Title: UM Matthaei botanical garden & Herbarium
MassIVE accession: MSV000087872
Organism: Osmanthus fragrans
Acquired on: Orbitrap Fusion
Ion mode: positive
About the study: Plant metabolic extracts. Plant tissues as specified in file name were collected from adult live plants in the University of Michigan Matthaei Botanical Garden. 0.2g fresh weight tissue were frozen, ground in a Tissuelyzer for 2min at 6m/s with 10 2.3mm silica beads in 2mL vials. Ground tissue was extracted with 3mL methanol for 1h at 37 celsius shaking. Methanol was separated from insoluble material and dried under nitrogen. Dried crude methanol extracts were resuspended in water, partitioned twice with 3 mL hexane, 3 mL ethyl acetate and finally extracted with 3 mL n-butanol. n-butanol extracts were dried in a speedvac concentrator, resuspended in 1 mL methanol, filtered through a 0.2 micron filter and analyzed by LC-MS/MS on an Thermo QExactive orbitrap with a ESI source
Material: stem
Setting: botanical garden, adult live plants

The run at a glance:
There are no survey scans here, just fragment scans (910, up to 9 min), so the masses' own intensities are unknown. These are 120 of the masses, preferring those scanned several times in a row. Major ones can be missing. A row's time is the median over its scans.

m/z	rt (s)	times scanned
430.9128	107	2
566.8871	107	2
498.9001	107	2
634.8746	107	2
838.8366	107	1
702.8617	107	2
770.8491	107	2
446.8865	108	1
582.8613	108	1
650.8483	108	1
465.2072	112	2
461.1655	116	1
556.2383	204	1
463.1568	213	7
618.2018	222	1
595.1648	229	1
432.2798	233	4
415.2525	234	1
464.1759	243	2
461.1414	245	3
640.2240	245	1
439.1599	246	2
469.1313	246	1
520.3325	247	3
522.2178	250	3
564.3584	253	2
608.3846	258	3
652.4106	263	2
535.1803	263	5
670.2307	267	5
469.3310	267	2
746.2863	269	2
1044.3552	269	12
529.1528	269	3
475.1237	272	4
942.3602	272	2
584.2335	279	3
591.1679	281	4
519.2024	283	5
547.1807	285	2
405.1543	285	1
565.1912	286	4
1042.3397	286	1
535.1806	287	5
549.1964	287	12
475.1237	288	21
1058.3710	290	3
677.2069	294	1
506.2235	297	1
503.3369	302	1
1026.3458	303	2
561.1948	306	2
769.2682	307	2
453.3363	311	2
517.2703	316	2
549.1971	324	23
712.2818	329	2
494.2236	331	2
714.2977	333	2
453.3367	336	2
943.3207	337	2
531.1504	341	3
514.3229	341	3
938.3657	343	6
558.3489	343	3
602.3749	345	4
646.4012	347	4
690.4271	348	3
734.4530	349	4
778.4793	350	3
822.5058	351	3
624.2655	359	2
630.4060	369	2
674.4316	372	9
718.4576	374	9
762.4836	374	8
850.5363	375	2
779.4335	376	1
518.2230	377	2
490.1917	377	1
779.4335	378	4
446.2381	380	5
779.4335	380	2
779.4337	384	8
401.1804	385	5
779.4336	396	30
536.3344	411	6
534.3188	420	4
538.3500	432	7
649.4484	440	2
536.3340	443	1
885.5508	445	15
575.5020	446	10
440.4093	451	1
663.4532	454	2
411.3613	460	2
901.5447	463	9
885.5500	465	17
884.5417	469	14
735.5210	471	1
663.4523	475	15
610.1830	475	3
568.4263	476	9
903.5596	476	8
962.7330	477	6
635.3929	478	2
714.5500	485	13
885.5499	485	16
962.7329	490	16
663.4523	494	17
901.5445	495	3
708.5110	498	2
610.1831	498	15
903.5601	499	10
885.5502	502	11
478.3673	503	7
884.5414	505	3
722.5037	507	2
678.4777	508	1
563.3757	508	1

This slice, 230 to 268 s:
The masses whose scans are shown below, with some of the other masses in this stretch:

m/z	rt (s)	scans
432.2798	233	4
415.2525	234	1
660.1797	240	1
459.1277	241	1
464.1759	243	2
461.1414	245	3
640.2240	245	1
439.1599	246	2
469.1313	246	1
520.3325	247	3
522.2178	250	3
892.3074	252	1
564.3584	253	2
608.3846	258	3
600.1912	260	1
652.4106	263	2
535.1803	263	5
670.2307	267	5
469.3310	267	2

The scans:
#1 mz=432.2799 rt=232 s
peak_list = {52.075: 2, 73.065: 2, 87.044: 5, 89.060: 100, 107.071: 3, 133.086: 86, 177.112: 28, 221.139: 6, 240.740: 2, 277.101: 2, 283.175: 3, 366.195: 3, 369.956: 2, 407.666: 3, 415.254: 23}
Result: [M+NH4]+ of C18H38O10, probably Nonaethylene glycol, OCCOCCOCCOCCOCCOCCOCCOCCOCCO. Confidence 0.87. Class: Organooxygen compounds.
Ranked candidates for C18H38O10 [M+NH4]+:
  Nonaethylene glycol, OCCOCCOCCOCCOCCOCCOCCOCCOCCO, p=87%
  something else, p=13%
Peak formulas, by exact mass:
  87.044 C4H7O2+
  89.060 C4H9O2+
  133.086 C6H13O3+
  177.112 C8H17O4+
  221.139 C10H21O5+
  415.254 C18H39O10+

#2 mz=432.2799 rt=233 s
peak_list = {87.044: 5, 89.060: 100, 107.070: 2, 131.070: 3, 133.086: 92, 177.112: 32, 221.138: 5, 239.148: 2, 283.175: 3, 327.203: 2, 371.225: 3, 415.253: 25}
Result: [M+NH4]+ of C18H38O10, probably Nonaethylene glycol, OCCOCCOCCOCCOCCOCCOCCOCCOCCO. Confidence 0.88. Class: Organooxygen compounds.
Ranked candidates for C18H38O10 [M+NH4]+:
  Nonaethylene glycol, OCCOCCOCCOCCOCCOCCOCCOCCOCCO, p=88%
  something else, p=12%
Peak formulas, by exact mass:
  87.044 C4H7O2+
  89.060 C4H9O2+
  133.086 C6H13O3+
  177.112 C8H17O4+
  221.138 C10H21O5+
  415.253 C18H39O10+

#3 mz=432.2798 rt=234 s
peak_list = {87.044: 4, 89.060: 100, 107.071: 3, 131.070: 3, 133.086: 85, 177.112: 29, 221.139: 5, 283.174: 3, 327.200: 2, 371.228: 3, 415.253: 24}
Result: [M+NH4]+ of C18H38O10, probably Nonaethylene glycol, OCCOCCOCCOCCOCCOCCOCCOCCOCCO. Confidence 0.88. Class: Organooxygen compounds.
Ranked candidates for C18H38O10 [M+NH4]+:
  Nonaethylene glycol, OCCOCCOCCOCCOCCOCCOCCOCCOCCO, p=88%
  something else, p=12%
Peak formulas, by exact mass:
  89.060 C4H9O2+
  133.086 C6H13O3+
  177.112 C8H17O4+
  221.139 C10H21O5+
  415.253 C18H39O10+

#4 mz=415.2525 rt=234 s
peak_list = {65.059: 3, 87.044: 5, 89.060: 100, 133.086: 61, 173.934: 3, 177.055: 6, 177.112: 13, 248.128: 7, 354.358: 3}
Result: Appears at about the same time as scan 1, and together they fit one molecule, C18H38O10, as [M+NH4]+ there and [M+H]+ here. Nonaethylene glycol, OCCOCCOCCOCCOCCOCCOCCOCCOCCO; C18H38O10, [M+H]+. No standard was run. Confidence 0.91. Class: Organooxygen compounds.
Ranked candidates for C18H38O10 [M+H]+:
  Nonaethylene glycol, OCCOCCOCCOCCOCCOCCOCCOCCOCCO, p=91%
  something else, p=9%
Peak formulas, by exact mass:
  87.044 C4H7O2+
  89.060 C4H9O2+
  133.086 C6H13O3+
  177.055 C10H9O3+
  177.112 C8H17O4+

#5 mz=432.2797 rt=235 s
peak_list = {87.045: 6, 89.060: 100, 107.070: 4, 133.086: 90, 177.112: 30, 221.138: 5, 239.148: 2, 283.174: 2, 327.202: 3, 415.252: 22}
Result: [M+NH4]+ of C18H38O10, probably Nonaethylene glycol, OCCOCCOCCOCCOCCOCCOCCOCCOCCO. Confidence 0.88. Class: Organooxygen compounds.
Ranked candidates for C18H38O10 [M+NH4]+:
  Nonaethylene glycol, OCCOCCOCCOCCOCCOCCOCCOCCOCCO, p=88%
  something else, p=12%
Peak formulas, by exact mass:
  87.045 C4H7O2+
  89.060 C4H9O2+
  133.086 C6H13O3+
  177.112 C8H17O4+
  221.138 C10H21O5+
  415.252 C18H39O10+

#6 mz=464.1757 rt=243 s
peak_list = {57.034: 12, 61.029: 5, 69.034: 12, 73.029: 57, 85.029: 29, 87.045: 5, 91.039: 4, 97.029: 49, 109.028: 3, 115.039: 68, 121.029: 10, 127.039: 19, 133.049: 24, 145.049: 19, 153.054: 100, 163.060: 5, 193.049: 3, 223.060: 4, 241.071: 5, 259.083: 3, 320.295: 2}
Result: Neutral formula C19H26O12 ([M+NH4]+); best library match Gaultherin, SMILES COC(=O)c1ccccc1OC1OC(COC2OCC(O)C(O)C2O)C(O)C(O)C1O. Isomers are not excluded.
Peak formulas, by exact mass:
  57.034 C3H5O+
  61.029 C2H5O2+
  69.034 C4H5O+
  73.029 C3H5O2+
  85.029 C4H5O2+
  87.045 C4H7O2+
  91.039 C3H7O3+
  97.029 C5H5O2+
  109.028 C6H5O2+
  115.039 C5H7O3+
  121.029 C7H5O2+
  127.039 C6H7O3+
  133.049 C5H9O4+
  145.049 C6H9O4+
  153.054 C8H9O3+
  163.060 C6H11O5+
  193.049 C10H9O4+
  223.060 C11H11O5+
  241.071 C11H13O6+

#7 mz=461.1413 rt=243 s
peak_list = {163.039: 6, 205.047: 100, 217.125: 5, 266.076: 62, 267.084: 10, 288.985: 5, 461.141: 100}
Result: C21H26NaO10+; most likely C21H26O10 as [M+Na]+. No structure assigned. Confidence 0.88.
Ranked candidates for C21H26O10 [M+Na]+:
  COc1cc(C(=O)C(CO)Oc2c(OC)cc(C(O)C(O)CO)cc2OC)ccc1O (in silico), p=23%
  something else, p=77%
Peak formulas, by exact mass:
  163.039 C9H7O3+
  205.047 C9H10NaO4+
  266.076 C11H15NaO6+•
  267.084 C11H16NaO6+
  461.141 precursor

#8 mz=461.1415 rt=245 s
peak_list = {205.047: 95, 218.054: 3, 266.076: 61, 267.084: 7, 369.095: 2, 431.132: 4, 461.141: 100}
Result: C21H26NaO10+; most likely C21H26O10 as [M+Na]+. No structure assigned. Confidence 0.88.
Ranked candidates for C21H26O10 [M+Na]+:
  COc1cc(C(=O)C(CO)Oc2c(OC)cc(C(O)C(O)CO)cc2OC)ccc1O (in silico), p=23%
  something else, p=77%
Peak formulas, by exact mass:
  205.047 C9H10NaO4+
  266.076 C11H15NaO6+•
  267.084 C11H16NaO6+
  431.132 C20H24NaO9+
  461.141 precursor

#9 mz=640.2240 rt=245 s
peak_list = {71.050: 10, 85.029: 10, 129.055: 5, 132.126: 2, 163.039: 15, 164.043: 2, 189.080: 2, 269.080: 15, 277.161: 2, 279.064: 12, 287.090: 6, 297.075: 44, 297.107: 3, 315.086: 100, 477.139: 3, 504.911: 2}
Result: C29H38NO15+; most likely C29H34O15 as [M+NH4]+. No structure assigned. Confidence 0.98.
Peak formulas, by exact mass:
  71.050 C4H7O+
  85.029 C4H5O2+
  129.055 C6H9O3+
  163.039 C9H7O3+
  269.080 C16H13O4+
  287.090 C16H15O5+
  297.075 C17H13O5+
  315.086 C17H15O6+

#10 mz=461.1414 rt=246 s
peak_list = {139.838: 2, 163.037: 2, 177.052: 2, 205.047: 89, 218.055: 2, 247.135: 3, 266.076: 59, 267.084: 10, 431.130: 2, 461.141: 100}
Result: C21H26NaO10+; most likely C21H26O10 as [M+Na]+. No structure assigned. Confidence 0.88.
Ranked candidates for C21H26O10 [M+Na]+:
  COc1cc(C(=O)C(CO)Oc2c(OC)cc(C(O)C(O)CO)cc2OC)ccc1O (in silico), p=23%
  something else, p=77%
Peak formulas, by exact mass:
  205.047 C9H10NaO4+
  266.076 C11H15NaO6+•
  267.084 C11H16NaO6+
  461.141 precursor

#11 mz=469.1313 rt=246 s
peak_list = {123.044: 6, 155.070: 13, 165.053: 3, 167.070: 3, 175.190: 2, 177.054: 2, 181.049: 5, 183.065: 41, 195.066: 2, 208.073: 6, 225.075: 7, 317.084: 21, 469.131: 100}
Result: Elutes with scan 6, and together they fit one molecule, C19H26O12, as [M+NH4]+ there and [M+Na]+ here. So this ion is probably C19H26NaO12+.
Peak formulas, by exact mass:
  123.044 C7H7O2+
  155.070 C8H11O3+
  165.053 C7H10NaO3+
  167.070 C9H11O3+
  181.049 C9H9O4+
  183.065 C9H11O4+
  195.066 C10H11O4+
  208.073 C11H12O4+•
  225.075 C11H13O5+
  317.084 C11H18NaO9+
  469.131 precursor

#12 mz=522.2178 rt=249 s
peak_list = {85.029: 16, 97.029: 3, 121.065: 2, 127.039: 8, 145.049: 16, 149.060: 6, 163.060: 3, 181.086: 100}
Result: Tentatively C=CCc1cc(OC)c(OC2OC(CO)C(O)C(O)C2O)c(OC2OC(CO)C(O)C(O)C2O)c1 or a related isomer (C22H32O13, [M+NH4]+). Confidence 0.51. Class: Organooxygen compounds.
Peak formulas, by exact mass:
  85.029 C4H5O2+
  127.039 C6H7O3+
  145.049 C6H9O4+
  149.060 C9H9O2+
  181.086 C10H13O3+

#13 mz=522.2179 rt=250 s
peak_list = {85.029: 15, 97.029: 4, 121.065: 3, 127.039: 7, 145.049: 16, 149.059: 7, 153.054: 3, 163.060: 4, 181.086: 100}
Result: Tentatively C=CCc1cc(OC)c(OC2OC(CO)C(O)C(O)C2O)c(OC2OC(CO)C(O)C(O)C2O)c1 or a related isomer (C22H32O13, [M+NH4]+). Confidence 0.51.
Peak formulas, by exact mass:
  85.029 C4H5O2+
  127.039 C6H7O3+
  145.049 C6H9O4+
  149.059 C9H9O2+
  181.086 C10H13O3+

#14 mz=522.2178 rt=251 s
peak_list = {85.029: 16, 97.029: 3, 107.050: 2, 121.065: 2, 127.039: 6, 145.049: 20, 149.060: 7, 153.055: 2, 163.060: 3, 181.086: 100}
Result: Tentatively C=CCc1cc(OC)c(OC2OC(CO)C(O)C(O)C2O)c(OC2OC(CO)C(O)C(O)C2O)c1 or a related isomer (C22H32O13, [M+NH4]+). Confidence 0.51.
Peak formulas, by exact mass:
  85.029 C4H5O2+
  127.039 C6H7O3+
  145.049 C6H9O4+
  149.060 C9H9O2+
  181.086 C10H13O3+

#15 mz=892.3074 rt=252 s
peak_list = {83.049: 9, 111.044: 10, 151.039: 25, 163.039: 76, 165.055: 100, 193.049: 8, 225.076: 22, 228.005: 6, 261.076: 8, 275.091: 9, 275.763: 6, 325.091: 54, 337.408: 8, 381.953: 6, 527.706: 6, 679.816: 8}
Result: C38H54NO23+; most likely C38H50O23 as [M+NH4]+. No structure assigned. Confidence 0.93.
Peak formulas, by exact mass:
  83.049 C5H7O+
  111.044 C6H7O2+
  151.039 C8H7O3+
  163.039 C9H7O3+
  165.055 C9H9O3+
  193.049 C10H9O4+
  225.076 C11H13O5+
  261.076 C14H13O5+
  275.091 C15H15O5+
  325.091 C15H17O8+

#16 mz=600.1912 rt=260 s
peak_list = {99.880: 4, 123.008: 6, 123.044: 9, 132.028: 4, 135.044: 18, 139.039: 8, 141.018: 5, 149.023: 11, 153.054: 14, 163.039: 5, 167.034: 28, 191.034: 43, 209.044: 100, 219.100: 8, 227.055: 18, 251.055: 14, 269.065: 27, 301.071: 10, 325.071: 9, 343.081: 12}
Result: C26H34NO15+; most likely C26H30O15 as [M+NH4]+. No structure assigned. Confidence 0.98.
Ranked candidates for C26H30O15 [M+NH4]+:
  COc1cc(C=CC(=O)OCC=C2C(OC3OC(CO)C(O)C(O)C3O)OC=C(C(=O)O)C2CC(=O)O)ccc1O, p=16%
  COC(=O)CC1C(C(=O)O)=COC(OC2OC(CO)C(O)C(O)C2O)C1=CCOC(=O)C=Cc1ccc(O)c(O)c1, p=3%
  something else, p=81%
Peak formulas, by exact mass:
  123.044 C7H7O2+
  135.044 C8H7O2+
  139.039 C7H7O3+
  141.018 C6H5O4+
  149.023 C8H5O3+
  153.054 C8H9O3+
  163.039 C9H7O3+
  167.034 C8H7O4+
  191.034 C10H7O4+
  209.044 C10H9O5+
  227.055 C10H11O6+
  251.055 C12H11O6+
  269.065 C12H13O7+
  301.071 C16H13O6+
  325.071 C18H13O6+
  343.081 C18H15O7+

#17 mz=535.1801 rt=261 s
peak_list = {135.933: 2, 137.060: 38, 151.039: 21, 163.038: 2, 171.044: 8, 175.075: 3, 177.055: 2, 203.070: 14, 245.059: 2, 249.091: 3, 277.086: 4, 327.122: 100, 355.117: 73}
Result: Best ion formula, uncertain: C26H31O12+. Confidence 0.78.
Ranked candidates for C26H30O12 [M+H]+:
  COc1cc(CC2C(=O)OCC2C(=O)c2ccc(OC3OC(CO)C(O)C(O)C3O)c(OC)c2)ccc1O, p=12%
  something else, p=88%
Peak formulas, by exact mass:
  137.060 C8H9O2+
  151.039 C8H7O3+
  171.044 C11H7O2+
  203.070 C12H11O3+
  277.086 C18H13O3+
  327.122 C19H19O5+
  355.117 C20H19O6+

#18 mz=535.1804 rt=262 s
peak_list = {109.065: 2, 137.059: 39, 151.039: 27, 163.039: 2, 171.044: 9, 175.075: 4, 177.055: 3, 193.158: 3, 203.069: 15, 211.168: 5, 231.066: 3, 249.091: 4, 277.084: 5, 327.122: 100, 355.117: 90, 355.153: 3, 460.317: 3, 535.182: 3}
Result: Best ion formula, uncertain: C26H31O12+. Confidence 0.78.
Ranked candidates for C26H30O12 [M+H]+:
  COc1cc(CC2C(=O)OCC2C(=O)c2ccc(OC3OC(CO)C(O)C(O)C3O)c(OC)c2)ccc1O, p=12%
  something else, p=88%
Peak formulas, by exact mass:
  137.059 C8H9O2+
  151.039 C8H7O3+
  171.044 C11H7O2+
  327.122 C19H19O5+
  355.117 C20H19O6+
  535.182 precursor

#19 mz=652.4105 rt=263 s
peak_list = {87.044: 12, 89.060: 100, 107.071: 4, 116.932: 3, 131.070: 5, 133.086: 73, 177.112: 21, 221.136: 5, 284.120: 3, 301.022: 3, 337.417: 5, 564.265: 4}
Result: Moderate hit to HO-PEG14-OH, OCCOCCOCCOCCOCCOCCOCCOCCOCCOCCOCCOCCOCCOCCO; C28H58O15 as [M+NH4]+. The formula is firmer than the structure.
Peak formulas, by exact mass:
  87.044 C4H7O2+
  89.060 C4H9O2+
  131.070 C6H11O3+
  133.086 C6H13O3+
  177.112 C8H17O4+

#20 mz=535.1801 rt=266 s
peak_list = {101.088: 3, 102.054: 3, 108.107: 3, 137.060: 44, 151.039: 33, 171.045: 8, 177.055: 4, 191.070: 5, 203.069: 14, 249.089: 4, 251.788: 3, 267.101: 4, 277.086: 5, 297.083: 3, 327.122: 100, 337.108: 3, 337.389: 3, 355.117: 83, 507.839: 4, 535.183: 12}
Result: Best ion formula, uncertain: C26H31O12+. Confidence 0.78.
Ranked candidates for C26H30O12 [M+H]+:
  COc1cc(CC2C(=O)OCC2C(=O)c2ccc(OC3OC(CO)C(O)C(O)C3O)c(OC)c2)ccc1O, p=12%
  something else, p=88%
Peak formulas, by exact mass:
  137.060 C8H9O2+
  151.039 C8H7O3+
  171.045 C11H7O2+
  191.070 C11H11O3+
  277.086 C18H13O3+
  327.122 C19H19O5+
  355.117 C20H19O6+
  535.183 precursor

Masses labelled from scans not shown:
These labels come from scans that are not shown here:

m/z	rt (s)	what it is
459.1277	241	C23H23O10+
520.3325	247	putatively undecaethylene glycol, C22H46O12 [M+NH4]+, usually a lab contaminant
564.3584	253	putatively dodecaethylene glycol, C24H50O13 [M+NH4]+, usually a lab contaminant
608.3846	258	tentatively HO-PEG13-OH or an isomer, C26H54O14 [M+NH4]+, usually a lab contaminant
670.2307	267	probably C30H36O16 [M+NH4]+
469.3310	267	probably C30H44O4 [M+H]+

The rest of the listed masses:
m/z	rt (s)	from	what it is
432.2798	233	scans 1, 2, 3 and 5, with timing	probably [M+NH4]+ of the molecule that gives 415.2525 (Nonaethylene glycol), usually a lab contaminant
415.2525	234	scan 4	Nonaethylene glycol, C18H38O10 [M+H]+, usually a lab contaminant
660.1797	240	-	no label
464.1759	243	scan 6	putatively Gaultherin or an isomer, C19H26O12 [M+NH4]+
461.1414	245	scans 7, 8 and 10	probably C21H26O10 [M+Na]+
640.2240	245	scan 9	probably C29H34O15 [M+NH4]+
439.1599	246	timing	probably [M+H]+ of the molecule that gives 461.1414 (C21H26O10)
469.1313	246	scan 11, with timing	probably [M+Na]+ of the molecule that gives 464.1759 (putatively Gaultherin or an isomer)
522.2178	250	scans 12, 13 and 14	tentatively C=CCc1cc(OC)c(OC2OC(CO)C(O)C(O)C2O)c(OC2OC(CO)C(O)C(O)C2O)c1 or an isomer, C22H32O13 [M+NH4]+
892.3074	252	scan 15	probably C38H50O23 [M+NH4]+
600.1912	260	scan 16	probably C26H30O15 [M+NH4]+
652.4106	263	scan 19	tentatively HO-PEG14-OH or an isomer, C28H58O15 [M+NH4]+, usually a lab contaminant
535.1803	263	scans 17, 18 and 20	tentatively C26H31O12+

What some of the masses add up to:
- At 234 s, 2 masses probably come from one molecule, Nonaethylene glycol (C18H38O10), usually a lab contaminant: 415.2525 [M+H]+ and 432.2798 [M+NH4]+.
- At 243 s, 2 masses probably come from one molecule, putatively Gaultherin or an isomer (C19H26O12): 464.1759 [M+NH4]+ and 469.1313 [M+Na]+.
- At 245 s, 2 masses probably come from one molecule, C21H26O10: 461.1414 [M+Na]+ and 439.1599 [M+H]+.